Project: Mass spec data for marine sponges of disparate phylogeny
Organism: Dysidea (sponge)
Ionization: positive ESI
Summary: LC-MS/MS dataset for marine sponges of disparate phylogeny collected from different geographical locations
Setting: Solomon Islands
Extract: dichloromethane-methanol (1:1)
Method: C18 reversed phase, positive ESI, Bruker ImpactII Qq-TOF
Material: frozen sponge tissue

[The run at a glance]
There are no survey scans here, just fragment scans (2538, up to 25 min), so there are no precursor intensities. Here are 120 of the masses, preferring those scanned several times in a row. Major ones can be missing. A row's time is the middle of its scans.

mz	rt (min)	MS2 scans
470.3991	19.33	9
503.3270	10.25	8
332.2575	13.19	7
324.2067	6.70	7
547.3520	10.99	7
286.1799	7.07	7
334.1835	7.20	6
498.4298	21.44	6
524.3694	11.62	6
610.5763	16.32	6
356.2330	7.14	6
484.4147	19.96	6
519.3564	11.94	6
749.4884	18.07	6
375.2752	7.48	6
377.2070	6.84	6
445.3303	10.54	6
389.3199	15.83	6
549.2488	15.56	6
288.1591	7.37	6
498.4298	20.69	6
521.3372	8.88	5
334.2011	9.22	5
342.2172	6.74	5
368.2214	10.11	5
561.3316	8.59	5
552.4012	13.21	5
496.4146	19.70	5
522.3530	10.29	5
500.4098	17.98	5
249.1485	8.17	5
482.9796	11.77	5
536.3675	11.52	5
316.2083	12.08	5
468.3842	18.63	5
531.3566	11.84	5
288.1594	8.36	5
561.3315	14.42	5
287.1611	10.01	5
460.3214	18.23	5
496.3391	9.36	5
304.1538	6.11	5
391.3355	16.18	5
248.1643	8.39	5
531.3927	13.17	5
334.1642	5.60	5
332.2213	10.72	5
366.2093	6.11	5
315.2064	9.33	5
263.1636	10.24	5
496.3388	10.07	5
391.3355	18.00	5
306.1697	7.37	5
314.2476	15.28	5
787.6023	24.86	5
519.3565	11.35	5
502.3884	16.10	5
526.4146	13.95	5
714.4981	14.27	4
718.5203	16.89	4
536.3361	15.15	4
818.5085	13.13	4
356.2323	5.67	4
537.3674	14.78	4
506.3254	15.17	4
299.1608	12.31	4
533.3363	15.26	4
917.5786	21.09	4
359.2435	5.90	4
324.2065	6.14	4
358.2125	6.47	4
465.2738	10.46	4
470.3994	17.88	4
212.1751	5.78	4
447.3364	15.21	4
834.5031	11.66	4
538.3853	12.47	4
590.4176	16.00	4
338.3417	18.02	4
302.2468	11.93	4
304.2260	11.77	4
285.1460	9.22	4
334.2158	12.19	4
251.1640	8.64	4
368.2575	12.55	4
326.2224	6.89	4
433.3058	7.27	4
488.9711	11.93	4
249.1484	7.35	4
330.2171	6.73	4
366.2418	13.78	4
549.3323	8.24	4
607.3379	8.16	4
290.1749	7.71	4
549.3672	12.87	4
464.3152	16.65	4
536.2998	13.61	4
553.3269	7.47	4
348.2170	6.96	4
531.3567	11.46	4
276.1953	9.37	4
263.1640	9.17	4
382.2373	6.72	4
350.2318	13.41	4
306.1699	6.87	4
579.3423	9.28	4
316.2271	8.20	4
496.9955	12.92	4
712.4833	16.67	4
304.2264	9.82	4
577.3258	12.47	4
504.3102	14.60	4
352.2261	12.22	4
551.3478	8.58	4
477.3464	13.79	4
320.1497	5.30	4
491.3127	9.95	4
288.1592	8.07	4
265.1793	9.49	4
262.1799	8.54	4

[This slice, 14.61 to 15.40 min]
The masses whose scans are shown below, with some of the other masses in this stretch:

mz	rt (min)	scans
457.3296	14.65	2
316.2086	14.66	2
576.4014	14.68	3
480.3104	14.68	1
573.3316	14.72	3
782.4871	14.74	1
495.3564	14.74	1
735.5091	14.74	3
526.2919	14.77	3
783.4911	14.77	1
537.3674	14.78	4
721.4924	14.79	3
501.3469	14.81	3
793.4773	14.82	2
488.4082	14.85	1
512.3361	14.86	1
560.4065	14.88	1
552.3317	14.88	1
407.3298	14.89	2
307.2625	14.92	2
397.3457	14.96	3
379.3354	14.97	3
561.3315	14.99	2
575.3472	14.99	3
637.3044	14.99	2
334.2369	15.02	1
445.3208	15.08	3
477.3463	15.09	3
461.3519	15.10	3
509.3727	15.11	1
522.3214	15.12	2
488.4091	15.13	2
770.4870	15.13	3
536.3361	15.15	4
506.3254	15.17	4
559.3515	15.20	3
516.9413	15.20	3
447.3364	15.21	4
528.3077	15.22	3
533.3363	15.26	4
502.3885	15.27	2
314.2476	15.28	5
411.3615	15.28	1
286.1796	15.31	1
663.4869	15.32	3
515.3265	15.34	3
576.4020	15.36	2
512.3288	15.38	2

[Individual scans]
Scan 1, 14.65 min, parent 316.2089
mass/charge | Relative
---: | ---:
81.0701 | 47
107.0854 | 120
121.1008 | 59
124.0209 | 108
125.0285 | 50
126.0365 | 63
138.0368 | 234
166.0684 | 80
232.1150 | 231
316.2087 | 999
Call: Tentative composition C20H30NS+.
Annotated peaks: 81.0701 C6H9+; 107.0854 C8H11+; 124.0209 C6H6NS+ (C14H24 lost); 125.0285 C6H7NS+•; 126.0365 C6H8NS+ (C14H22 lost); 138.0368 C7H8NS+ (C13H22 lost); 166.0684 C9H12NS+ (C11H18 lost); 232.1150 C14H18NS+ (C6H12 lost); 316.2087 C20H30NS+ (precursor)

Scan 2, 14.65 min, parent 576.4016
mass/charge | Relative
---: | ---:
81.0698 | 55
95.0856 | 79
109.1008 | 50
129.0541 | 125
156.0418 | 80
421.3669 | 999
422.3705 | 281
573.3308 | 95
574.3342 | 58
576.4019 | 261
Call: Tentative composition C30H59NO7P+.
Annotated peaks: 81.0698 C6H9+; 95.0856 C7H11+; 109.1008 C8H13+; 129.0541 C6H9O3+; 156.0418 C3H11NO4P+; 421.3669 C27H49O3+ (C3H10NO4P lost); 576.4019 C30H59NO7P+ (precursor)

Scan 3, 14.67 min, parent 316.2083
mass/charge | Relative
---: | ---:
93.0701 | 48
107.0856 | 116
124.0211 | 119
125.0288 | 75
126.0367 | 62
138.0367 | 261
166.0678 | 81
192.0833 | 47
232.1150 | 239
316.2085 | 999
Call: Tentative composition C20H30NS+.
Annotated peaks: 93.0701 C7H9+; 107.0856 C8H11+; 124.0211 C6H6NS+ (C14H24 lost); 125.0288 C6H7NS+•; 126.0367 C6H8NS+ (C14H22 lost); 138.0367 C7H8NS+ (C13H22 lost); 166.0678 C9H12NS+ (C11H18 lost); 192.0833 C11H14NS+ (C9H16 lost); 232.1150 C14H18NS+ (C6H12 lost); 316.2085 C20H30NS+ (precursor)

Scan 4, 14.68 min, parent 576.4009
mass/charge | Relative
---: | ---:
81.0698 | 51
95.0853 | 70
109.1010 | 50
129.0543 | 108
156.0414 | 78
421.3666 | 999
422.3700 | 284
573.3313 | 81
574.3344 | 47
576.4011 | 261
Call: Tentative composition C30H59NO7P+.
Annotated peaks: 81.0698 C6H9+; 95.0853 C7H11+; 109.1010 C8H13+; 129.0543 C6H9O3+; 156.0414 C3H11NO4P+; 421.3666 C27H49O3+ (C3H10NO4P lost); 576.4011 C30H59NO7P+ (precursor)

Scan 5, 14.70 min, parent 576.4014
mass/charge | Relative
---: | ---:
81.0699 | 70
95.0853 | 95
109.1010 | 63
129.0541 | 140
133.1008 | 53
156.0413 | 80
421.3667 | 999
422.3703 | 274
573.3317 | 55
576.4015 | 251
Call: Tentative composition C30H59NO7P+.
Annotated peaks: 81.0699 C6H9+; 95.0853 C7H11+; 109.1010 C8H13+; 129.0541 C6H9O3+; 133.1008 C10H13+; 156.0413 C3H11NO4P+; 421.3667 C27H49O3+ (C3H10NO4P lost); 576.4015 C30H59NO7P+ (precursor)

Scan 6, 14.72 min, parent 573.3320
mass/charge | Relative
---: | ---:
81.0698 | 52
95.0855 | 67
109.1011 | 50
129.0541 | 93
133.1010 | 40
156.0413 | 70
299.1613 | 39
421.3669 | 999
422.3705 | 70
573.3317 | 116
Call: Low-mass fragments fit 95.0855 C7H11+, 81.0698 C6H9+. Candidate ion formulas, none certain: C33H50O6P+, score 0.30. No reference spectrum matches.

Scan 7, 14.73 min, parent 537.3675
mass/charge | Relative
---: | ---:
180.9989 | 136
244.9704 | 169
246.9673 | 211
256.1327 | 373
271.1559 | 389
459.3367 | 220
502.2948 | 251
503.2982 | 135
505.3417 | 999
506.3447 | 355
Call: Ion C33H49N2O4+, likely [M+H]+ of C33H48N2O4; structure open.
Annotated peaks: 256.1327 C16H18NO2+; 271.1559 C17H21NO2+•; 459.3367 C31H43N2O+ (C2H6O3 lost); 505.3417 C32H45N2O3+ (CH4O lost)

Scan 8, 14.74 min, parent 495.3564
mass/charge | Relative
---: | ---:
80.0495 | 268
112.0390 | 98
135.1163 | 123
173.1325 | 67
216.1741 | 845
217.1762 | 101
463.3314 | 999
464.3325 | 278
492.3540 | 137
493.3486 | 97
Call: Mass differences fit CH4O to 463.3314. Candidate ion formulas, none certain: C31H47N2O3+, score 0.50. The first would be C31H46N2O3 as [M+H]+. If C31H47N2O3+: assigned ions: 463.3314 C30H43N2O2+, 216.1741 C15H22N+, 173.1325 C13H17+, 112.0390 C5H6NO2+, 80.0495 C5H6N+. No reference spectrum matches.

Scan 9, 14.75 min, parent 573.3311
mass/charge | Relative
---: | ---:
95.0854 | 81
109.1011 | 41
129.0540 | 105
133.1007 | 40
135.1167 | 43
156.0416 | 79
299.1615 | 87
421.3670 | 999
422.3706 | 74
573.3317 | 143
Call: Low-mass fragments fit 95.0854 C7H11+. Candidate ion formulas, none certain: C33H50O6P+, score 0.10. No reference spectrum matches.

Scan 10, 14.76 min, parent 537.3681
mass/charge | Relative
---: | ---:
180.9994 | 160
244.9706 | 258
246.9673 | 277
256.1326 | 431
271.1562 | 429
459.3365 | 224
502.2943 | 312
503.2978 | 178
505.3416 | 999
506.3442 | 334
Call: Ion C33H49N2O4+, likely [M+H]+ of C33H48N2O4; structure open.
Annotated peaks: 256.1326 C16H18NO2+; 271.1562 C17H21NO2+•; 459.3365 C31H43N2O+ (C2H6O3 lost); 505.3416 C32H45N2O3+ (CH4O lost)

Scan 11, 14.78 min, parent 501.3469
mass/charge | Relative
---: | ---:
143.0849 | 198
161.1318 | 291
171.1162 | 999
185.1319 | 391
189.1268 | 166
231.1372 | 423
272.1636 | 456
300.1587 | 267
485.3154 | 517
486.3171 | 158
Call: Low-mass fragments fit 171.1162 C13H15+, 161.1318 C12H17+, 143.0849 C11H11+. Candidate ion formulas, none certain: C33H45N2O2+, score 0.41. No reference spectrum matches.

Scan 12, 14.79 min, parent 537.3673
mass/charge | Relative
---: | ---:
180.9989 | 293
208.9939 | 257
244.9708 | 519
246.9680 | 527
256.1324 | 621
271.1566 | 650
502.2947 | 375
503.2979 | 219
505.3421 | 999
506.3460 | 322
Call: Ion C33H49N2O4+, likely [M+H]+ of C33H48N2O4; structure open.

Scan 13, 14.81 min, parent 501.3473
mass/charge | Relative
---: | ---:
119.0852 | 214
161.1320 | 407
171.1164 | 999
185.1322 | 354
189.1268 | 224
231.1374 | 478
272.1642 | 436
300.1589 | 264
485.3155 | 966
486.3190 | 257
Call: Low-mass fragments fit 171.1164 C13H15+, 161.1320 C12H17+, 119.0852 C9H11+. Candidate ion formulas, none certain: C33H45N2O2+, score 0.19. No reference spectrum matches.

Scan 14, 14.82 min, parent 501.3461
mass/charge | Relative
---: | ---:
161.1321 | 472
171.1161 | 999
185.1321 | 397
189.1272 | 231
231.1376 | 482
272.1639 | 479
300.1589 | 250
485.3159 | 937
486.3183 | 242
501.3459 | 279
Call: Low-mass fragments fit 171.1161 C13H15+, 161.1321 C12H17+. Candidate ion formulas, none certain: C33H45N2O2+, score 0.44. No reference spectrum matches.

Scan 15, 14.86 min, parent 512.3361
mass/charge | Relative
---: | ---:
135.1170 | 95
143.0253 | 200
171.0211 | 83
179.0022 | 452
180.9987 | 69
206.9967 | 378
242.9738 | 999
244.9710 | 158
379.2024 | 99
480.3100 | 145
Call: Mass differences fit CH4O to 480.3100. Formula: undetermined. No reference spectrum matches.

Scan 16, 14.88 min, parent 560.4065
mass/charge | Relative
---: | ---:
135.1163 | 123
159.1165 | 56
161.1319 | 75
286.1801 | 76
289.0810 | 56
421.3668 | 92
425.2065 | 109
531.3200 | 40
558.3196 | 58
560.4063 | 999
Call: Low-mass fragments fit 161.1319 C12H17+, 159.1165 C12H15+. Formula: undetermined. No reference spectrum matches.

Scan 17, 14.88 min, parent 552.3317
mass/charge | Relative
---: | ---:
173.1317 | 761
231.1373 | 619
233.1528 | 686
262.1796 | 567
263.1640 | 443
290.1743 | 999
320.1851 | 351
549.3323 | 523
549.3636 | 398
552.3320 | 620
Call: Candidate ion formulas, none certain: C33H46NO6+, score 0.52. If C33H46NO6+: peaks explained: 320.1851 C18H26NO4+, 290.1743 C17H24NO3+, 263.1640 C16H23O3+, 262.1796 C16H24NO2+, 233.1528 C15H21O2+, 231.1373 C15H19O2+, 173.1317 C13H17+. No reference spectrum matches.

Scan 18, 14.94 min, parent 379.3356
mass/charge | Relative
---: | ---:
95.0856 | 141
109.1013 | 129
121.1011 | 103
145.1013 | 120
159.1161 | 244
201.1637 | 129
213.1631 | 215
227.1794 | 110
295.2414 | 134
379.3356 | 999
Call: Tentative composition C28H43+.
Annotated peaks: 95.0856 C7H11+; 109.1013 C8H13+; 145.1013 C11H13+; 159.1161 C12H15+; 201.1637 C15H21+ (C13H22 lost); 213.1631 C16H21+ (C12H22 lost); 227.1794 C17H23+ (C11H20 lost); 295.2414 C22H31+ (C6H12 lost); 379.3356 C28H43+ (precursor)

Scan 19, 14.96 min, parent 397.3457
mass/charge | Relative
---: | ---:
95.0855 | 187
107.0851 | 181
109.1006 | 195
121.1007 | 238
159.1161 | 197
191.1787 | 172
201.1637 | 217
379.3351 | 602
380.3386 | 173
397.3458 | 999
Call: The ion is C28H45O+. Likely class: Steroids and steroid derivatives.
Annotated peaks: 95.0855 C7H11+; 107.0851 C8H11+; 109.1006 C8H13+; 159.1161 C12H15+; 191.1787 C14H23+; 201.1637 C15H21+ (C13H24O lost); 379.3351 C28H43+ (H2O lost); 397.3458 C28H45O+ (precursor)

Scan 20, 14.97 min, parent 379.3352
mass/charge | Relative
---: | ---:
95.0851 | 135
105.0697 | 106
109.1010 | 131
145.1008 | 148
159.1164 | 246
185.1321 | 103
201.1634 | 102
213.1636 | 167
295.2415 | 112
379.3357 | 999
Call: The ion is C28H43+. Likely class: Steroids and steroid derivatives.
Annotated peaks: 95.0851 C7H11+; 105.0697 C8H9+; 109.1010 C8H13+; 145.1008 C11H13+; 159.1164 C12H15+; 185.1321 C14H17+ (C14H26 lost); 201.1634 C15H21+ (C13H22 lost); 213.1636 C16H21+ (C12H22 lost); 295.2415 C22H31+ (C6H12 lost); 379.3357 C28H43+ (precursor)

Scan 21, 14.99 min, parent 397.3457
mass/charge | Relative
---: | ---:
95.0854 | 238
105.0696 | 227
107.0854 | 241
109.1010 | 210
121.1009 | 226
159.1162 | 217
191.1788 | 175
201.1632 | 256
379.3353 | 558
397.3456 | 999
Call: The ion is C28H45O+. Likely class: Steroids and steroid derivatives.
Annotated peaks: 95.0854 C7H11+; 105.0696 C8H9+; 107.0854 C8H11+; 109.1010 C8H13+; 159.1162 C12H15+; 191.1788 C14H23+; 201.1632 C15H21+ (C13H24O lost); 379.3353 C28H43+ (H2O lost); 397.3456 C28H45O+ (precursor)

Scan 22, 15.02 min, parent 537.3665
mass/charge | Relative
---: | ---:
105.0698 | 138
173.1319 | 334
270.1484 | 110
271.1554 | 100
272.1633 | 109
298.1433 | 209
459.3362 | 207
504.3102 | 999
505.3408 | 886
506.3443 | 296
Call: Ion C33H49N2O4+, likely [M+H]+ of C33H48N2O4; structure open. This scan alone may not settle the call.
Annotated peaks: 105.0698 C8H9+; 173.1319 C13H17+; 270.1484 C17H20NO2+; 271.1554 C17H21NO2+•; 272.1633 C17H22NO2+; 298.1433 C18H20NO3+; 459.3362 C31H43N2O+ (C2H6O3 lost); 505.3408 C32H45N2O3+ (CH4O lost)

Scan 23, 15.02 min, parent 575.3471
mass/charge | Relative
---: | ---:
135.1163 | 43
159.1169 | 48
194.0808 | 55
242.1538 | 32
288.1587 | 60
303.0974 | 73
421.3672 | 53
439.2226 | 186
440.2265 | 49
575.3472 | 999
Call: Low-mass fragments fit 159.1169 C12H15+. Formula: undetermined. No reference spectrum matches.

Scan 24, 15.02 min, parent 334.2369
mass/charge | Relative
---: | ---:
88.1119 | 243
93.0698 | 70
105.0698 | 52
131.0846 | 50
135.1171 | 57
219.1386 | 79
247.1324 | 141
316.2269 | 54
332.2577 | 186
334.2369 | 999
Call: Ion C20H32NO3+, likely [M+H]+ of C20H31NO3; structure open.
Annotated peaks: 88.1119 C5H14N+; 93.0698 C7H9+; 105.0698 C8H9+; 131.0846 C10H11+; 219.1386 C14H19O2+ (C6H13NO lost); 247.1324 C15H19O3+ (C5H13N lost); 316.2269 C20H30NO2+ (H2O lost); 334.2369 C20H32NO3+ (precursor)

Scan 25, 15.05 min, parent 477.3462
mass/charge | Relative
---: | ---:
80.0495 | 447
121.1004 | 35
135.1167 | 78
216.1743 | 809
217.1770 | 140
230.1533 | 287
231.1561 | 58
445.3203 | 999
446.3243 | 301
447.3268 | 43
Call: The ion is C31H45N2O2+.
Annotated peaks: 80.0495 C5H6N+; 216.1743 C15H22N+; 230.1533 C15H20NO+; 445.3203 C30H41N2O+ (CH4O lost)

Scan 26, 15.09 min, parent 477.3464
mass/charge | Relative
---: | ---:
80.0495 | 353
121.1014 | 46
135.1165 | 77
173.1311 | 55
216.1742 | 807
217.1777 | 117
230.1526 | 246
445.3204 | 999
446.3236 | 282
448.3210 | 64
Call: The ion is C31H45N2O2+.
Annotated peaks: 80.0495 C5H6N+; 216.1742 C15H22N+; 230.1526 C15H20NO+; 445.3204 C30H41N2O+ (CH4O lost); 448.3210 C30H42NO2+ (CH3N lost)

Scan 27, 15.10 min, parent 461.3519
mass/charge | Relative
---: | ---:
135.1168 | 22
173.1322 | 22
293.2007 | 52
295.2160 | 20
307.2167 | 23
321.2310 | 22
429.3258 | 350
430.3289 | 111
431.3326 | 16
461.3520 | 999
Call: Tentative composition C31H45N2O+.
Annotated peaks: 173.1322 C13H17+; 293.2007 C20H25N2+ (C11H20O lost); 295.2160 C20H27N2+ (C11H18O lost); 307.2167 C21H27N2+ (C10H18O lost); 321.2310 C22H29N2+ (C9H16O lost); 429.3258 C30H41N2+ (CH4O lost); 461.3520 C31H45N2O+ (precursor)

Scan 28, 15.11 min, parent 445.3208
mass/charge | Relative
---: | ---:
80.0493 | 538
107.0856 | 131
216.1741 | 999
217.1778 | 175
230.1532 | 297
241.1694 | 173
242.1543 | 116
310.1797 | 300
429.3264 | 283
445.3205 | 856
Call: Tentative composition C30H41N2O+.
Annotated peaks: 80.0493 C5H6N+; 107.0856 C8H11+; 216.1741 C15H22N+; 230.1532 C15H20NO+; 241.1694 C16H21N2+; 242.1543 C16H20NO+; 445.3205 C30H41N2O+ (precursor)

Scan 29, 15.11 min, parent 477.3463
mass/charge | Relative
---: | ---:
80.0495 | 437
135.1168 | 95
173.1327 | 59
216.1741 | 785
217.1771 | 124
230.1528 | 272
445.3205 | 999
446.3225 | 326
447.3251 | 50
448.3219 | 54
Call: The ion is C31H45N2O2+.
Annotated peaks: 80.0495 C5H6N+; 173.1327 C13H17+; 216.1741 C15H22N+; 230.1528 C15H20NO+; 445.3205 C30H41N2O+ (CH4O lost); 448.3219 C30H42NO2+ (CH3N lost)

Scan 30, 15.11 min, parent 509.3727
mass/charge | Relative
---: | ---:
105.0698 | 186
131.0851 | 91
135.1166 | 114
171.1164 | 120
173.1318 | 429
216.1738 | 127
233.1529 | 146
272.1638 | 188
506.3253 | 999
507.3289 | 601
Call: Low-mass fragments fit 173.1318 C13H17+, 171.1164 C13H15+, 131.0851 C10H11+, 105.0698 C8H9+. Formula: undetermined. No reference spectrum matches.

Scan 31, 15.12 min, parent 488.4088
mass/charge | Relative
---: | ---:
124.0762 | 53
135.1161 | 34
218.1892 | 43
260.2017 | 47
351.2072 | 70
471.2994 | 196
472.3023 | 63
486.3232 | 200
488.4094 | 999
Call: Low-mass fragments fit 124.0762 C7H10NO+. Formula: undetermined. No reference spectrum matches.

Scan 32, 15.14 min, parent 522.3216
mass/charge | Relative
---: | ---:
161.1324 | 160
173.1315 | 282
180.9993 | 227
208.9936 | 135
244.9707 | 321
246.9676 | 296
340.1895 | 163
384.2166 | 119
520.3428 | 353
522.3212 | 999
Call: Low-mass fragments fit 173.1315 C13H17+, 161.1324 C12H17+. Formula: undetermined. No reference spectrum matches.

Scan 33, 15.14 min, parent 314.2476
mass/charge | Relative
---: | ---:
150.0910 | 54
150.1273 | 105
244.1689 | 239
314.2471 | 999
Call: The ion is C21H32NO+.
Annotated peaks: 150.0910 C9H12NO+ (C12H20 lost); 150.1273 C10H16N+ (C11H16O lost); 244.1689 C16H22NO+ (C5H10 lost); 314.2471 C21H32NO+ (precursor)

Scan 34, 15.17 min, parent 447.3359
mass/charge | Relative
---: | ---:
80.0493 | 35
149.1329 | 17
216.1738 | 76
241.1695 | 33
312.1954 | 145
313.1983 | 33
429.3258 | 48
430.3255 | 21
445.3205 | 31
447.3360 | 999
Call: Tentative composition C30H43N2O+. This scan alone may not settle the call.
Annotated peaks: 80.0493 C5H6N+; 149.1329 C11H17+; 216.1738 C15H22N+; 241.1695 C16H21N2+; 429.3258 C30H41N2+ (H2O lost); 447.3360 C30H43N2O+ (precursor)

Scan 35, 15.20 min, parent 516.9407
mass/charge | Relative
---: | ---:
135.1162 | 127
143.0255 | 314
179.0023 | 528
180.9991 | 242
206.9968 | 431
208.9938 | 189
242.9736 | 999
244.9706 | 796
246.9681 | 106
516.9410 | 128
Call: Formula: undetermined. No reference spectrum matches.

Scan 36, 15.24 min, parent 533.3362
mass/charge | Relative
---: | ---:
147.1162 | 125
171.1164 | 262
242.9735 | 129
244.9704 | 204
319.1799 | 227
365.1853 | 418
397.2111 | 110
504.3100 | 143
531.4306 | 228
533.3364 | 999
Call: Low-mass fragments fit 171.1164 C13H15+, 147.1162 C11H15+. Formula: undetermined. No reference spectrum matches.

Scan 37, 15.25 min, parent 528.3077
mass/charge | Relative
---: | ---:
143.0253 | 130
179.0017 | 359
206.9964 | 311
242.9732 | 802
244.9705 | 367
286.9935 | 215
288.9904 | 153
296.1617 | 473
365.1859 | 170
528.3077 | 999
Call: Tentative composition C32H43NNaO4+. This ion alone may not settle the call. Some main peaks are unassigned, so the spectrum may be mixed.

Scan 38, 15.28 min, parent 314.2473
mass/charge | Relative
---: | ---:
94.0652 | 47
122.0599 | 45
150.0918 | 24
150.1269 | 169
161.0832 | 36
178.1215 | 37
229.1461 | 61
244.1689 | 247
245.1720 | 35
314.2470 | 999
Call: Ion C21H32NO+, likely [M+H]+ of C21H31NO; structure open.
Chance of each structure for C21H31NO [M+H]+: CCCCCc1cc(N)c2c(c1)OC(C)(C)C1CCC(C)=CC21 13%; something else 87%
Annotated peaks: 94.0652 C6H8N+; 122.0599 C7H8NO+ (C14H24 lost); 150.0918 C9H12NO+ (C12H20 lost); 150.1269 C10H16N+ (C11H16O lost); 161.0832 C10H11NO+•; 178.1215 C11H16NO+ (C10H16 lost); 229.1461 C15H19NO+•; 244.1689 C16H22NO+ (C5H10 lost); 314.2470 C21H32NO+ (precursor)

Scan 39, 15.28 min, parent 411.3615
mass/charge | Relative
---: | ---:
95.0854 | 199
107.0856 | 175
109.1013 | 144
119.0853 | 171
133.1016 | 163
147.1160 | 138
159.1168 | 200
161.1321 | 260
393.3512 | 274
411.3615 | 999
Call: Ion C29H47O+, likely [M+H]+ of C29H46O; structure open. Likely class: Steroids and steroid derivatives.
Annotated peaks: 95.0854 C7H11+; 107.0856 C8H11+; 109.1013 C8H13+; 119.0853 C9H11+; 133.1016 C10H13+; 147.1160 C11H15+; 159.1168 C12H15+; 161.1321 C12H17+; 393.3512 C29H45+ (H2O lost); 411.3615 C29H47O+ (precursor)

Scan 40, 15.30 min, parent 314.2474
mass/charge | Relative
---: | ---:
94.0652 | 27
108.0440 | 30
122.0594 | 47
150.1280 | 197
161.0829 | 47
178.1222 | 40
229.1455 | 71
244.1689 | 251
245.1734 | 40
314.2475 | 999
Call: Ion C21H32NO+, likely [M+H]+ of C21H31NO; structure open.
Chance of each structure for C21H31NO [M+H]+: CCCCCc1cc(N)c2c(c1)OC(C)(C)C1CCC(C)=CC21 13%; something else 87%
Annotated peaks: 94.0652 C6H8N+; 108.0440 C6H6NO+; 122.0594 C7H8NO+ (C14H24 lost); 150.1280 C10H16N+ (C11H16O lost); 161.0829 C10H11NO+•; 178.1222 C11H16NO+ (C10H16 lost); 229.1455 C15H19NO+•; 244.1689 C16H22NO+ (C5H10 lost); 314.2475 C21H32NO+ (precursor)

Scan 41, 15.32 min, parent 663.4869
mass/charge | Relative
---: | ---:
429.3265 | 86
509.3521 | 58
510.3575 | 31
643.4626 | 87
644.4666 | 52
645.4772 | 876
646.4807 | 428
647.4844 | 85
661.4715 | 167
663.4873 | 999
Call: Mass differences fit H2O to 645.4772. Candidate ion formulas, none certain: C36H73O6P2+, score 0.72. The first would be C36H72O6P2 as [M+H]+. If C36H73O6P2+: peaks explained: 645.4772 C36H71O5P2+, 509.3521 C26H55O5P2+, 429.3265 C21H51O4P2+. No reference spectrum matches.

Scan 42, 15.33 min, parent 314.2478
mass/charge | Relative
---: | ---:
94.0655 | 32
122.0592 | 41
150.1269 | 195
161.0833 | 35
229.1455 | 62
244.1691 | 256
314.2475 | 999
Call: Ion C21H32NO+, likely [M+H]+ of C21H31NO; structure open.
Chance of each structure for C21H31NO [M+H]+: CCCCCc1cc(N)c2c(c1)OC(C)(C)C1CCC(C)=CC21 13%; something else 87%
Annotated peaks: 94.0655 C6H8N+; 122.0592 C7H8NO+ (C14H24 lost); 150.1269 C10H16N+ (C11H16O lost); 161.0833 C10H11NO+•; 229.1455 C15H19NO+•; 244.1691 C16H22NO+ (C5H10 lost); 314.2475 C21H32NO+ (precursor)

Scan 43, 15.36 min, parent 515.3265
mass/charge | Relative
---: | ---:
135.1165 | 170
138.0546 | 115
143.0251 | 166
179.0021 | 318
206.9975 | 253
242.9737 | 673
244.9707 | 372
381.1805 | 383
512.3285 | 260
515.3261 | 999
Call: Formula: undetermined. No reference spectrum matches.

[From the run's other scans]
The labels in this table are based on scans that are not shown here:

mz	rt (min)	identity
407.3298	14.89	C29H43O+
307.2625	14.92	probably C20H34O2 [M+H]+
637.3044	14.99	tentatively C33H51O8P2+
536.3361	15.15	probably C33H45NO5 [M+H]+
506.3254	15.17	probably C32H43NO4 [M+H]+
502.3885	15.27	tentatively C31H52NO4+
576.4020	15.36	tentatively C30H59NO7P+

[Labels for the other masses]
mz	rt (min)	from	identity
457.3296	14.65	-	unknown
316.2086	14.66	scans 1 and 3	tentatively C20H30NS+
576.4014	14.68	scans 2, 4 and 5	tentatively C30H59NO7P+
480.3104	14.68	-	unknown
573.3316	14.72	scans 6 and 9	unknown
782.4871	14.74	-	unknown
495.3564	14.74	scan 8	unknown
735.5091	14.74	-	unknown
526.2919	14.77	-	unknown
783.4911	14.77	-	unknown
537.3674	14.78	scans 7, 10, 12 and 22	probably C33H48N2O4 [M+H]+
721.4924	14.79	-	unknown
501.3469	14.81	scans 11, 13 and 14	unknown
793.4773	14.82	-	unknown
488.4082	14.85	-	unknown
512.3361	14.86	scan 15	unknown
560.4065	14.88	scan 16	unknown
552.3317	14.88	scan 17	unknown
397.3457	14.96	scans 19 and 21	C28H45O+
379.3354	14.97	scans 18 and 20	tentatively C28H43+
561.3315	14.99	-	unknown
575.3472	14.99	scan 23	unknown
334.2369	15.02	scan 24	probably C20H31NO3 [M+H]+
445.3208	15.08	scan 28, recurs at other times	tentatively C30H41N2O+ (perhaps background, or a peak's tail)
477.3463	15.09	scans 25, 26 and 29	C31H45N2O2+
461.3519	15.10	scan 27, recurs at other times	tentatively C31H45N2O+ (perhaps background, or a peak's tail)
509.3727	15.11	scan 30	unknown
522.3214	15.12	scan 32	unknown
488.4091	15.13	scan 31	unknown
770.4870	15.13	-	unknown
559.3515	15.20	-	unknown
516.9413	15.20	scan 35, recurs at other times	unknown (perhaps background, or a peak's tail)
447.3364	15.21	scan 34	tentatively C30H43N2O+
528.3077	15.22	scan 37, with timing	probably [M+Na]+ of the molecule that gives 506.3254 (C32H43NO4)
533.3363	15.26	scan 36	unknown
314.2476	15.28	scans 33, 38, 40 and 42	probably C21H31NO [M+H]+
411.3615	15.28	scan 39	probably C29H46O [M+H]+
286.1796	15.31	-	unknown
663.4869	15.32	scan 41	unknown
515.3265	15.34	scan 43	unknown
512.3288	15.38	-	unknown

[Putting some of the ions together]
- At 15.17 min, 2 masses probably come from one molecule, C32H43NO4: 506.3254 [M+H]+ and 528.3077 [M+Na]+.